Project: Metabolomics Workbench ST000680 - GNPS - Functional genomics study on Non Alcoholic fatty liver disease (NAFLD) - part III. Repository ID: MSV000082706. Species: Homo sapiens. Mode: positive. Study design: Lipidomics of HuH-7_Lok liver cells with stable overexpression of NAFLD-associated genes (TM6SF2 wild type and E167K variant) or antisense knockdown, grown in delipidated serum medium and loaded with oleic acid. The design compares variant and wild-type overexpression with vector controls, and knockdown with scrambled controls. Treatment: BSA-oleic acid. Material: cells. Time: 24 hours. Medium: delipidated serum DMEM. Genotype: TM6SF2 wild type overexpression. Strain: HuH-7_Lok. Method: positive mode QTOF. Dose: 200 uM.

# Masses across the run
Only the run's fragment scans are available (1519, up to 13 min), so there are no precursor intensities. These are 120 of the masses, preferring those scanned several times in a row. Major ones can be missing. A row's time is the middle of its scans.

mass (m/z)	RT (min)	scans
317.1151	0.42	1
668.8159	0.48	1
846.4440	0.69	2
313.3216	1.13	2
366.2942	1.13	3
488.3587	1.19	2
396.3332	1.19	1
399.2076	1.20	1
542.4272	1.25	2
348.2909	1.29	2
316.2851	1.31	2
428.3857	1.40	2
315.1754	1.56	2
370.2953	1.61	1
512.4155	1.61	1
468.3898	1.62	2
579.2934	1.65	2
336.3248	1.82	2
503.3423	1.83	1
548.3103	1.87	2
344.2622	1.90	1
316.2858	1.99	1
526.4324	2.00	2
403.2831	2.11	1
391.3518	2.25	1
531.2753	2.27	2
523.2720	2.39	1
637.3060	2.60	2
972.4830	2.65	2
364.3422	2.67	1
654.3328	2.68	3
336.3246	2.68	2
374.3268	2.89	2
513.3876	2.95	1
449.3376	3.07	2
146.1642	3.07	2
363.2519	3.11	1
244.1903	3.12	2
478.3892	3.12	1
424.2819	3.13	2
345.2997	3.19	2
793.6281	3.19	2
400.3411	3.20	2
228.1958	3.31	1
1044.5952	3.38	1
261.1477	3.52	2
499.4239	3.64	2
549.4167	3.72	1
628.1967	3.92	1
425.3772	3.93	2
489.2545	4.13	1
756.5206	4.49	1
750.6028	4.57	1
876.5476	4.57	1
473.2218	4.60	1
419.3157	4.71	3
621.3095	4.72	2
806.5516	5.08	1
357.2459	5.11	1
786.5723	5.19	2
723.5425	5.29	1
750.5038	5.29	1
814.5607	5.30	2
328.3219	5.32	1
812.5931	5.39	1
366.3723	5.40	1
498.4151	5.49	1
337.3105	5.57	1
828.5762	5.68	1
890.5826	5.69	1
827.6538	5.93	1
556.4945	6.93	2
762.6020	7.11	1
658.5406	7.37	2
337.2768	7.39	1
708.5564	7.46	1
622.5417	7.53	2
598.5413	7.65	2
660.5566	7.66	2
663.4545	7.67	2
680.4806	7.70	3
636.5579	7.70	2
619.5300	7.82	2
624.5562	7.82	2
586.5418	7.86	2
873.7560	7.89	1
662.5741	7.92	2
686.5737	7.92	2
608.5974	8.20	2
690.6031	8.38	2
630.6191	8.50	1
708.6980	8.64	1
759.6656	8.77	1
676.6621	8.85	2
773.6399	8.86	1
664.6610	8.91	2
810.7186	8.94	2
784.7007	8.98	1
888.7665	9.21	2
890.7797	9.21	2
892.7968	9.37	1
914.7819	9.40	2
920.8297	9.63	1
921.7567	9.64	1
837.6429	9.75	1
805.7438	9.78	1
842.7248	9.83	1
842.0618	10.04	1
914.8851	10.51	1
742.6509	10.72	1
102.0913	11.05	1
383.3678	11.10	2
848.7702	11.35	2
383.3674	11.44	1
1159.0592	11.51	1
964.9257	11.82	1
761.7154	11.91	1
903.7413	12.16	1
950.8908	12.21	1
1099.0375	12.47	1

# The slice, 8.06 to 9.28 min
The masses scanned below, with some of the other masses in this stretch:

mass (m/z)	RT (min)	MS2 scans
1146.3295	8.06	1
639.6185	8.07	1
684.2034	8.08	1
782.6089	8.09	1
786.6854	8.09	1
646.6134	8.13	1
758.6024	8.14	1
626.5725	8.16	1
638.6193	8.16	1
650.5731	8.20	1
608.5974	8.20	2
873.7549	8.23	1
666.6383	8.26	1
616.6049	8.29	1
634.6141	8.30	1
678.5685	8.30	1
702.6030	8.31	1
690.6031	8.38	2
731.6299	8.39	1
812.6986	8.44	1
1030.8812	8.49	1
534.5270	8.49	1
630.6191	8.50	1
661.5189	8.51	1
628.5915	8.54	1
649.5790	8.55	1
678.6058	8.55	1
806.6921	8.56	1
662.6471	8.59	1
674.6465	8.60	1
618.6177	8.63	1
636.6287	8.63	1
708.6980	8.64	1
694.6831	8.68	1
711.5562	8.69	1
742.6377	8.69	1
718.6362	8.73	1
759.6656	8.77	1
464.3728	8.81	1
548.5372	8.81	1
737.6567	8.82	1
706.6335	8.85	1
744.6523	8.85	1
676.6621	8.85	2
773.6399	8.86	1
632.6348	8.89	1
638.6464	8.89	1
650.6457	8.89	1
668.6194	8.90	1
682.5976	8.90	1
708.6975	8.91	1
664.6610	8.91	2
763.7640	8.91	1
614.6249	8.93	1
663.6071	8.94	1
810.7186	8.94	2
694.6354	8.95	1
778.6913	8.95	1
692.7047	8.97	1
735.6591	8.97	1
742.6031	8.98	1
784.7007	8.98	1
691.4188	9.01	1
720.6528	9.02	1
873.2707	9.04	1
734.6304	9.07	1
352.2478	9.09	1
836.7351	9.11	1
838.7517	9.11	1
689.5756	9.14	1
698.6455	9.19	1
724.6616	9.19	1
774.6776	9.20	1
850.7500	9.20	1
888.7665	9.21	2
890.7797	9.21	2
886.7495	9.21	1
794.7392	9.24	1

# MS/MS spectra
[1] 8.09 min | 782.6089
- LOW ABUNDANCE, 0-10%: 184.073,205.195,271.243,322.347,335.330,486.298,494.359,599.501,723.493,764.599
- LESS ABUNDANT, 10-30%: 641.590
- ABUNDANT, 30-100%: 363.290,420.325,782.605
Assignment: Tentatively the lipid PE O-40:4 (C45H84NO7P, [M+H]+).
Peaks:
m/z 782.605 C45H85NO7P+ (precursor)
m/z 764.599 C45H83NO6P+ (H2O lost)
m/z 486.298 C25H45NO6P+
m/z 363.290 C23H39O3+
m/z 335.330 C23H43O+
m/z 322.347 C22H44N+
m/z 271.243 C20H31+

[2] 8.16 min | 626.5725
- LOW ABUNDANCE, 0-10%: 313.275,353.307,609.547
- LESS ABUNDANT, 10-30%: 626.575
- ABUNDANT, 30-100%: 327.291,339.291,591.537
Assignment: The ion is C38H76NO5+. Class: Glycerolipids.
Peaks:
m/z 626.575 C38H76NO5+ (precursor)
m/z 609.547 C38H73O5+ (NH3 lost)
m/z 591.537 C38H71O4+ (H2O + NH3 lost)
m/z 353.307 C22H41O3+
m/z 339.291 C24H37N+•
m/z 327.291 C20H39O3+
m/z 313.275 C19H37O3+

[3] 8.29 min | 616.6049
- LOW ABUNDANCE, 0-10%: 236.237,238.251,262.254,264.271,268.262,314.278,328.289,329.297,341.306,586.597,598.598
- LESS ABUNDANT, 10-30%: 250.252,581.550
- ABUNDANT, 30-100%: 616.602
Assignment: Ion C41H78NO2+, likely [M+H-H2O]+ of C41H79NO3; structure open. Class: Sphingolipids.
Peaks:
m/z 616.602 C41H78NO2+ (precursor)
m/z 268.262 C17H34NO+
m/z 262.254 C18H32N+
m/z 250.252 C17H32N+
m/z 236.237 C16H30N+

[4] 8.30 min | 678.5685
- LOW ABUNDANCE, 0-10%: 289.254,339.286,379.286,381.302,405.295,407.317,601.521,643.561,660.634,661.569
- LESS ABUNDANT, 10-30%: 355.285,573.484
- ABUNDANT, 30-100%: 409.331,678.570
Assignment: Tentative composition C41H76NO6+.
Peaks:
m/z 678.570 C41H76NO6+ (precursor)
m/z 601.521 C39H69O4+ (C2H7NO2 lost)
m/z 573.484 C37H65O4+ (C4H11NO2 lost)
m/z 409.331 C25H45O4+
m/z 379.286 C23H39O4+
m/z 355.285 C21H39O4+
m/z 289.254 C20H33O+

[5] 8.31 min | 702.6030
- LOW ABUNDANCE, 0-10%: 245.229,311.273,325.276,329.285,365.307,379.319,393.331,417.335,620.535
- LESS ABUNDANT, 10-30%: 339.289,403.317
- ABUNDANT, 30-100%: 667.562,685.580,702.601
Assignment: Lipid: DG 41:5 (C44H76O5, [M+NH4]+). Only the total of carbons and double bonds is known.
Peaks:
m/z 702.601 C44H80NO5+ (precursor)
m/z 685.580 C44H77O5+ (NH3 lost)
m/z 667.562 C44H75O4+ (H2O + NH3 lost)
m/z 417.335 C27H45O3+
m/z 379.319 C24H43O3+
m/z 339.289 C21H39O3+
m/z 329.285 C23H37O+
m/z 311.273 C23H35+

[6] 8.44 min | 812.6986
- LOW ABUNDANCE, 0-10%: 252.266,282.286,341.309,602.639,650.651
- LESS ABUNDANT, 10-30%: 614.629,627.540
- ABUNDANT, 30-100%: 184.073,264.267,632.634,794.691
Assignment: HexCer 18:1;O2/24:0, C48H93NO8, [M+H]+; hexosylceramide by its class-specific fragments.
Peaks:
m/z 632.634 C42H82NO2+ (C6H12O6 lost)
m/z 264.267 C18H34N+

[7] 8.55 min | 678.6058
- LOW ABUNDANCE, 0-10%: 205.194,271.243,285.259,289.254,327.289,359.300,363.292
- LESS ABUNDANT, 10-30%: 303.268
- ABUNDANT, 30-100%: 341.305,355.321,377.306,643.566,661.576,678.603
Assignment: DG 39:3, C42H76O5, [M+NH4]+; diacylglycerol by its class-specific fragments.
Peaks:
m/z 678.603 C42H80NO5+ (precursor)
m/z 661.576 C42H77O5+ (NH3 lost)
m/z 643.566 C42H75O4+ (H2O + NH3 lost)
m/z 377.306 C24H41O3+
m/z 363.292 C26H37N+•
m/z 355.321 C22H43O3+
m/z 341.305 C21H41O3+
m/z 303.268 C21H35O+
m/z 289.254 C20H33O+
m/z 285.259 C21H33+
m/z 271.243 C20H31+

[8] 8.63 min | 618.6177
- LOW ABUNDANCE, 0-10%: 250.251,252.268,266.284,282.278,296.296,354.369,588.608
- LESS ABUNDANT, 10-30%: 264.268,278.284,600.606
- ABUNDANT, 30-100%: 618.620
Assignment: The ion is C41H80NO2+. Class: Sphingolipids.
Peaks:
m/z 618.620 C41H80NO2+ (precursor)
m/z 600.606 C41H78NO+ (H2O lost)
m/z 588.608 C40H78NO+ (CH2O lost)
m/z 296.296 C19H38NO+
m/z 282.278 C18H36NO+
m/z 278.284 C19H36N+
m/z 266.284 C18H36N+
m/z 264.268 C18H34N+
m/z 252.268 C17H34N+
m/z 250.251 C17H32N+

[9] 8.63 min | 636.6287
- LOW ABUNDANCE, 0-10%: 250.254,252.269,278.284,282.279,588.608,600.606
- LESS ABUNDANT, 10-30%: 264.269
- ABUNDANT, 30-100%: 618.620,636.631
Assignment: Ion C41H82NO3+, likely [M+H]+ of C41H81NO3; structure open. Class: Sphingolipids.
Peaks:
m/z 636.631 C41H82NO3+ (precursor)
m/z 618.620 C41H80NO2+ (H2O lost)
m/z 600.606 C41H78NO+ (2 H2O lost)
m/z 282.279 C18H36NO+
m/z 278.284 C19H36N+
m/z 264.269 C18H34N+
m/z 250.254 C17H32N+

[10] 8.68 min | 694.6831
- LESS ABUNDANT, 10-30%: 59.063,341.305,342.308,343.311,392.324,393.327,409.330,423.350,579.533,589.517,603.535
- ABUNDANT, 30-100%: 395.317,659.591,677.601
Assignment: Likely inorganic or metal-containing ion. This scan alone may not settle the call.

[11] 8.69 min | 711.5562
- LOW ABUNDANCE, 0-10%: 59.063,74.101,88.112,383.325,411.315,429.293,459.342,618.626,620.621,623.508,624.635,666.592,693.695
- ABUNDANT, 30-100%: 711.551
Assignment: Tentative composition C43H76NaO6+. This ion alone may not settle the call.

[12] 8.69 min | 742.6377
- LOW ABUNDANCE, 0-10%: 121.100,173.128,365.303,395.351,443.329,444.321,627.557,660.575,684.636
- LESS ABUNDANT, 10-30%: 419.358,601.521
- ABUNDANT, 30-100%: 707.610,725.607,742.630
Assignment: Tentative composition C47H84NO5+.
Peaks:
m/z 742.630 C47H84NO5+ (precursor)
m/z 725.607 C47H81O5+ (NH3 lost)
m/z 601.521 C39H69O4+ (C8H15NO lost)
m/z 395.351 C25H47O3+
m/z 365.303 C23H41O3+

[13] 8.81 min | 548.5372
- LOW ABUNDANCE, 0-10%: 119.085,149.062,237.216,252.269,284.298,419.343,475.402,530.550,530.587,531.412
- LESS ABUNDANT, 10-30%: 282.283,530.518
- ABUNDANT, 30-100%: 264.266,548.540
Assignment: Tentative composition C36H70NO2+. This scan alone may not settle the call.

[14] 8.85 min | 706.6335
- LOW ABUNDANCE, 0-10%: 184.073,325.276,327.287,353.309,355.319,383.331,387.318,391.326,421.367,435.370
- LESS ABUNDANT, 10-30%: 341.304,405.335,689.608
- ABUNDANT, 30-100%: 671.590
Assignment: Tentative composition C44H84NO5+.

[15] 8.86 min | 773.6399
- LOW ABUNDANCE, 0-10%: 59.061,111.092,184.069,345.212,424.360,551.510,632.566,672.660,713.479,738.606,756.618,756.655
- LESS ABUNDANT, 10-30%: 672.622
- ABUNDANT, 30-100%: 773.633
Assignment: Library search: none. No formula scored well. Low-mass fragments fit 111.092 C6H11N2+, 59.061 C2H7N2+.

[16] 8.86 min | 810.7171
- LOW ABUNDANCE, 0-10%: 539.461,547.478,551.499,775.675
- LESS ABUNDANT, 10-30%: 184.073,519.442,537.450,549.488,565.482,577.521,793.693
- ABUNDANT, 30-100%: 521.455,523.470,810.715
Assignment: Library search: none. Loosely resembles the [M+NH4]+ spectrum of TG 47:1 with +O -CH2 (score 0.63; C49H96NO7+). No formula scored well.

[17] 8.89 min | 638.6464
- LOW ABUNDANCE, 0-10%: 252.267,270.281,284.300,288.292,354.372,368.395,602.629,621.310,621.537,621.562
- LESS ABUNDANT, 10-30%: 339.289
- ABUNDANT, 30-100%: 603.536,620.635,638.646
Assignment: Ion C41H84NO3+, likely [M+H]+ of C41H83NO3; structure open. Class: Sphingolipids. This scan alone may not settle the call.
Peaks:
m/z 638.646 C41H84NO3+ (precursor)
m/z 620.635 C41H82NO2+ (H2O lost)
m/z 339.289 C21H39O3+

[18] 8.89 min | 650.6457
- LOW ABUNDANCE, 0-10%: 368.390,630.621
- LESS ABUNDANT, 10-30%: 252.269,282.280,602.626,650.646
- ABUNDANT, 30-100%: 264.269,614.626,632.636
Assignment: Cer 18:1;O2/24:0, C42H83NO3, [M+H]+; ceramide by its class-specific fragments. Double-bond positions are not determined.
Peaks:
m/z 650.646 C42H84NO3+ (precursor)
m/z 632.636 C42H82NO2+ (H2O lost)
m/z 614.626 C42H80NO+ (2 H2O lost)
m/z 602.626 C41H80NO+ (CH4O2 lost)
m/z 368.390 C24H50NO+
m/z 282.280 C18H36NO+
m/z 264.269 C18H34N+
m/z 252.269 C17H34N+

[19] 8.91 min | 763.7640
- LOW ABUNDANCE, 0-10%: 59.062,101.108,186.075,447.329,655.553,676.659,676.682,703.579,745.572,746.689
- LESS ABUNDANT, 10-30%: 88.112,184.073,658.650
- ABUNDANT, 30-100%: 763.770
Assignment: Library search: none. No formula scored well. Low-mass fragments fit 101.108 C5H13N2+, 88.112 C5H14N+.

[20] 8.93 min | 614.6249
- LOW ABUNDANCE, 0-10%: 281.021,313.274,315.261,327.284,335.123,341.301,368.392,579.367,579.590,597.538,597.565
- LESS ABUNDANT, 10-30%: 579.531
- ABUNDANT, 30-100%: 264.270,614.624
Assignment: Elutes with scan 18, and the two masses fit one molecule, C42H83NO3, as [M+H]+ there and [M+H-2H2O]+ here. So this ion is probably C42H80NO+.

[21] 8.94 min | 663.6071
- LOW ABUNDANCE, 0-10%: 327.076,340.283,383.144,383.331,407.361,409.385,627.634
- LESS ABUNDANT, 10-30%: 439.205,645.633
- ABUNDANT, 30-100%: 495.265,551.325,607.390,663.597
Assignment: The ion is C44H80NaO2+. This ion alone may not settle the call.

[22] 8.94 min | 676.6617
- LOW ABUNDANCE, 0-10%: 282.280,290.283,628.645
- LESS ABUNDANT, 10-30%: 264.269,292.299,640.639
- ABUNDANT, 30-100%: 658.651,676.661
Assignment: The ion is C44H86NO3+.
Peaks:
m/z 676.661 C44H86NO3+ (precursor)
m/z 658.651 C44H84NO2+ (H2O lost)
m/z 640.639 C44H82NO+ (2 H2O lost)
m/z 292.299 C20H38N+
m/z 290.283 C20H36N+
m/z 264.269 C18H34N+

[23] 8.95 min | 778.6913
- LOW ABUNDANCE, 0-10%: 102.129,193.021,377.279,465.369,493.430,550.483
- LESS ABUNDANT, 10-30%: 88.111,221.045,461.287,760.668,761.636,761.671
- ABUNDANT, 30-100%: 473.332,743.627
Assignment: Tentative composition C48H92NO6+. This scan alone may not settle the call.

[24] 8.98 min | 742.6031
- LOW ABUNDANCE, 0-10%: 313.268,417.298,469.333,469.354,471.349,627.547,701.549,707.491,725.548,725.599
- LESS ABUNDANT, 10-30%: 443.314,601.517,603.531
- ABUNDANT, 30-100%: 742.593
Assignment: Ion C46H80NO6+, likely [M+NH4]+ of C46H76O6; structure open.
Possible structures for C46H76O6 [M+NH4]+ (probability):
1,3-bis[[(Z)-octadec-9-enoyl]oxy]propan-2-yl benzoate, CCCCCCCCC=CCCCCCCCC(=O)OCC(COC(=O)CCCCCCCC=CCCCCCCCC)OC(=O)c1ccccc1 (0.14)
CCCCCCCCC=CCCCCCCCC(=O)OCC(COC(=O)c1ccccc1)OC(=O)CCCCCCCC=CCCCCCCCC (in silico) (0.13)
CCCCCCCCC=CCCCCCCCC(=O)OCC(COc1ccc(C=O)cc1)OC(=O)CCCCCCCC=CCCCCCCCC (0.05)
none of these (0.68)
Peaks:
m/z 742.593 C46H80NO6+ (precursor)
m/z 627.547 C45H71O+
m/z 603.531 C39H71O4+ (C7H9NO2 lost)
m/z 601.517 C39H69O4+ (C7H11NO2 lost)
m/z 469.333 C30H45O4+
m/z 443.314 C28H43O4+
m/z 417.298 C26H41O4+

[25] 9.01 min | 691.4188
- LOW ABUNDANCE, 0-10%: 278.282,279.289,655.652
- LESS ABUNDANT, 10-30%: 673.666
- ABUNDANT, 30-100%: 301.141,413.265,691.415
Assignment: Tentative composition C40H60NaO8+.
Peaks:
m/z 691.415 C40H60NaO8+ (precursor)
m/z 413.265 C24H38NaO4+
m/z 301.141 C16H22NaO4+

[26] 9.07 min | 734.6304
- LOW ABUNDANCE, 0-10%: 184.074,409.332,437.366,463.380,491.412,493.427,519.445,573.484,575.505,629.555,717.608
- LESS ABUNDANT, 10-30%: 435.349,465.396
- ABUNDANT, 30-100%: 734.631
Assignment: Precursor ion composition C45H84NO6+; no structure assigned.
Peaks:
m/z 734.631 C45H84NO6+ (precursor)
m/z 629.555 C44H71NO+•
m/z 575.505 C37H67O4+ (C8H17NO2 lost)
m/z 493.427 C31H57O4+
m/z 465.396 C29H53O4+
m/z 435.349 C27H47O4+
m/z 409.332 C25H45O4+

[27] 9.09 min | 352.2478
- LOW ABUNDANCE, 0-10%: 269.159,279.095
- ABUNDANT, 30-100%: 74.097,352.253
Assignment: The ion is C20H34NO4+.
Peaks:
m/z 74.097 C4H12N+

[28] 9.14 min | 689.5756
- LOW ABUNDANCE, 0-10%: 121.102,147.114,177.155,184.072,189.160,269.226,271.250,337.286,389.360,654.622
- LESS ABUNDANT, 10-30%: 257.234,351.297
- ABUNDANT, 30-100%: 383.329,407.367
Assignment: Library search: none. No formula scored well. Low-mass fragments fit 121.102 C9H13+.

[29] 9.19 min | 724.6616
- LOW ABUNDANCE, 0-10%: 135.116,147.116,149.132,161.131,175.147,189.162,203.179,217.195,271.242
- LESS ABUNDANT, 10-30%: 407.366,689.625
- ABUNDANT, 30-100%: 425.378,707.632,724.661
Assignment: Ion C48H86NO3+, likely [M+NH4]+ of C48H82O3; structure open.
Peaks:
m/z 724.661 C48H86NO3+ (precursor)
m/z 707.632 C48H83O3+ (NH3 lost)
m/z 689.625 C48H81O2+ (H2O + NH3 lost)
m/z 425.378 C30H49O+
m/z 407.366 C30H47+
m/z 271.242 C20H31+
m/z 217.195 C16H25+
m/z 203.179 C15H23+
m/z 175.147 C13H19+
m/z 149.132 C11H17+
m/z 147.116 C11H15+
m/z 135.116 C10H15+

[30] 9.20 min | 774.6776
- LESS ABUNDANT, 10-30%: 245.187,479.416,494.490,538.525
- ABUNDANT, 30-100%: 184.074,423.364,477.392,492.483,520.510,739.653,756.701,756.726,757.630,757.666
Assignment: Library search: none. No formula scored well.

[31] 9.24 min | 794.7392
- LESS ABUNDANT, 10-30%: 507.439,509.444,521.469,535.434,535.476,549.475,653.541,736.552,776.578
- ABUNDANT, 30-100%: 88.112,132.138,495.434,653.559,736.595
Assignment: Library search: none. No formula scored well. Low-mass fragments fit 132.138 C7H18NO+, 88.112 C5H14N+.

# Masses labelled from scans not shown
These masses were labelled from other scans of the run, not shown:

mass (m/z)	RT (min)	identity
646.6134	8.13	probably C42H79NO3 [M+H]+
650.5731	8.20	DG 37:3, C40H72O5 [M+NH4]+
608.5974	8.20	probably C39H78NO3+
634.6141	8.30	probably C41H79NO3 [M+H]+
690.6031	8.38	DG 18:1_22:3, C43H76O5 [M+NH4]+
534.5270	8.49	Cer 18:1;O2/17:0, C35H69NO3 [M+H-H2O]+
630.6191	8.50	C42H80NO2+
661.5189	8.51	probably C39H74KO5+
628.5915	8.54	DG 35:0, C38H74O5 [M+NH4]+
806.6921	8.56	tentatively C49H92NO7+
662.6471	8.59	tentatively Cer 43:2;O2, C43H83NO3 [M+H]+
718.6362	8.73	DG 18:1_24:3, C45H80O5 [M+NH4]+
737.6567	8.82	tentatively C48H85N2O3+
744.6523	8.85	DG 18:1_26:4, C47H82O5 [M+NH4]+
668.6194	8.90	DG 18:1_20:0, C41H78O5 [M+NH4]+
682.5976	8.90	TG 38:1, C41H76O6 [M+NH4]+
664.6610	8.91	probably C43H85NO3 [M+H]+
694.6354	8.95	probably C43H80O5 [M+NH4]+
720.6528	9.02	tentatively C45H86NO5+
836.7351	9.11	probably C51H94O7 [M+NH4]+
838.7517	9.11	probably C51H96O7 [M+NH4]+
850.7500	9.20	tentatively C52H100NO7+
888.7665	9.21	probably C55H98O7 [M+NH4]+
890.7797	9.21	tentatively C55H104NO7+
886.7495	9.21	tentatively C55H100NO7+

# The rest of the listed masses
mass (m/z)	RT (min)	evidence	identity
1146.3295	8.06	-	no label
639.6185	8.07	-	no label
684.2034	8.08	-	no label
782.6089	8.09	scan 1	tentatively PE O-40:4, C45H84NO7P [M+H]+
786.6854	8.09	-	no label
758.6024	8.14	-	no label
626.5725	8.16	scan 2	C38H76NO5+
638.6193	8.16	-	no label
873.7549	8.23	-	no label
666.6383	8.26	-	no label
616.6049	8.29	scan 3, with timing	probably [M+H-H2O]+ of the molecule that gives 634.6141 (C41H79NO3)
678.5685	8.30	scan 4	tentatively C41H76NO6+
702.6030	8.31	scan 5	DG 41:5, C44H76O5 [M+NH4]+
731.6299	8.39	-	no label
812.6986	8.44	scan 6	HexCer 18:1;O2/24:0, C48H93NO8 [M+H]+
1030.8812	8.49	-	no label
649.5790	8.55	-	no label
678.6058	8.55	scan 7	DG 39:3, C42H76O5 [M+NH4]+
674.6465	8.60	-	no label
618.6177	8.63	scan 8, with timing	probably [M+H-H2O]+ of the molecule that gives 636.6287 (C41H81NO3)
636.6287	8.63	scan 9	probably C41H81NO3 [M+H]+
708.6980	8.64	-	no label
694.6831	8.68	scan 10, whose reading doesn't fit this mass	no label
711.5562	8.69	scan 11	tentatively C43H76NaO6+
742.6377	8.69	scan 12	tentatively C47H84NO5+
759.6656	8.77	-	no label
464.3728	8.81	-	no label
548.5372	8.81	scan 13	tentatively C36H70NO2+
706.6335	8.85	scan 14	tentatively C44H84NO5+
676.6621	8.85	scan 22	C44H86NO3+
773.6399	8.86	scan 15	no label
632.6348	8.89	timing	probably [M+H-H2O]+ of the molecule that gives 650.6457 (Cer 18:1;O2/24:0)
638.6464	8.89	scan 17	probably C41H83NO3 [M+H]+
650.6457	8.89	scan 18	Cer 18:1;O2/24:0, C42H83NO3 [M+H]+
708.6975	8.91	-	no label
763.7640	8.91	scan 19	no label
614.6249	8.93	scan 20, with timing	probably [M+H-2H2O]+ of the molecule that gives 650.6457 (Cer 18:1;O2/24:0)
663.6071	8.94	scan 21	probably C44H80NaO2+
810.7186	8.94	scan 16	no label
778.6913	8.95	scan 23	tentatively C48H92NO6+
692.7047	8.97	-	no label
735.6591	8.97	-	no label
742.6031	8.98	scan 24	probably C46H76O6 [M+NH4]+
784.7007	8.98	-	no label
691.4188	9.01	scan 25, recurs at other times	tentatively C40H60NaO8+ (perhaps background, or a peak's tail)
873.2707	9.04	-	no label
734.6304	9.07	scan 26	C45H84NO6+
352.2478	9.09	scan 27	C20H34NO4+
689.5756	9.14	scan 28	no label
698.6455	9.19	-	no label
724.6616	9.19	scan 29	probably C48H82O3 [M+NH4]+
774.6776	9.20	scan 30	no label
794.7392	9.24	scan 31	no label

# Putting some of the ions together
- At 8.30 min, 2 masses probably come from one molecule, C41H79NO3: 634.6141 [M+H]+ and 616.6049 [M+H-H2O]+.
- At 8.63 min, 2 masses probably come from one molecule, C41H81NO3: 636.6287 [M+H]+ and 618.6177 [M+H-H2O]+.
- At 8.89 min, 3 masses probably come from one molecule, Cer 18:1;O2/24:0 (C42H83NO3): 650.6457 [M+H]+, 632.6348 [M+H-H2O]+ and 614.6249 [M+H-2H2O]+.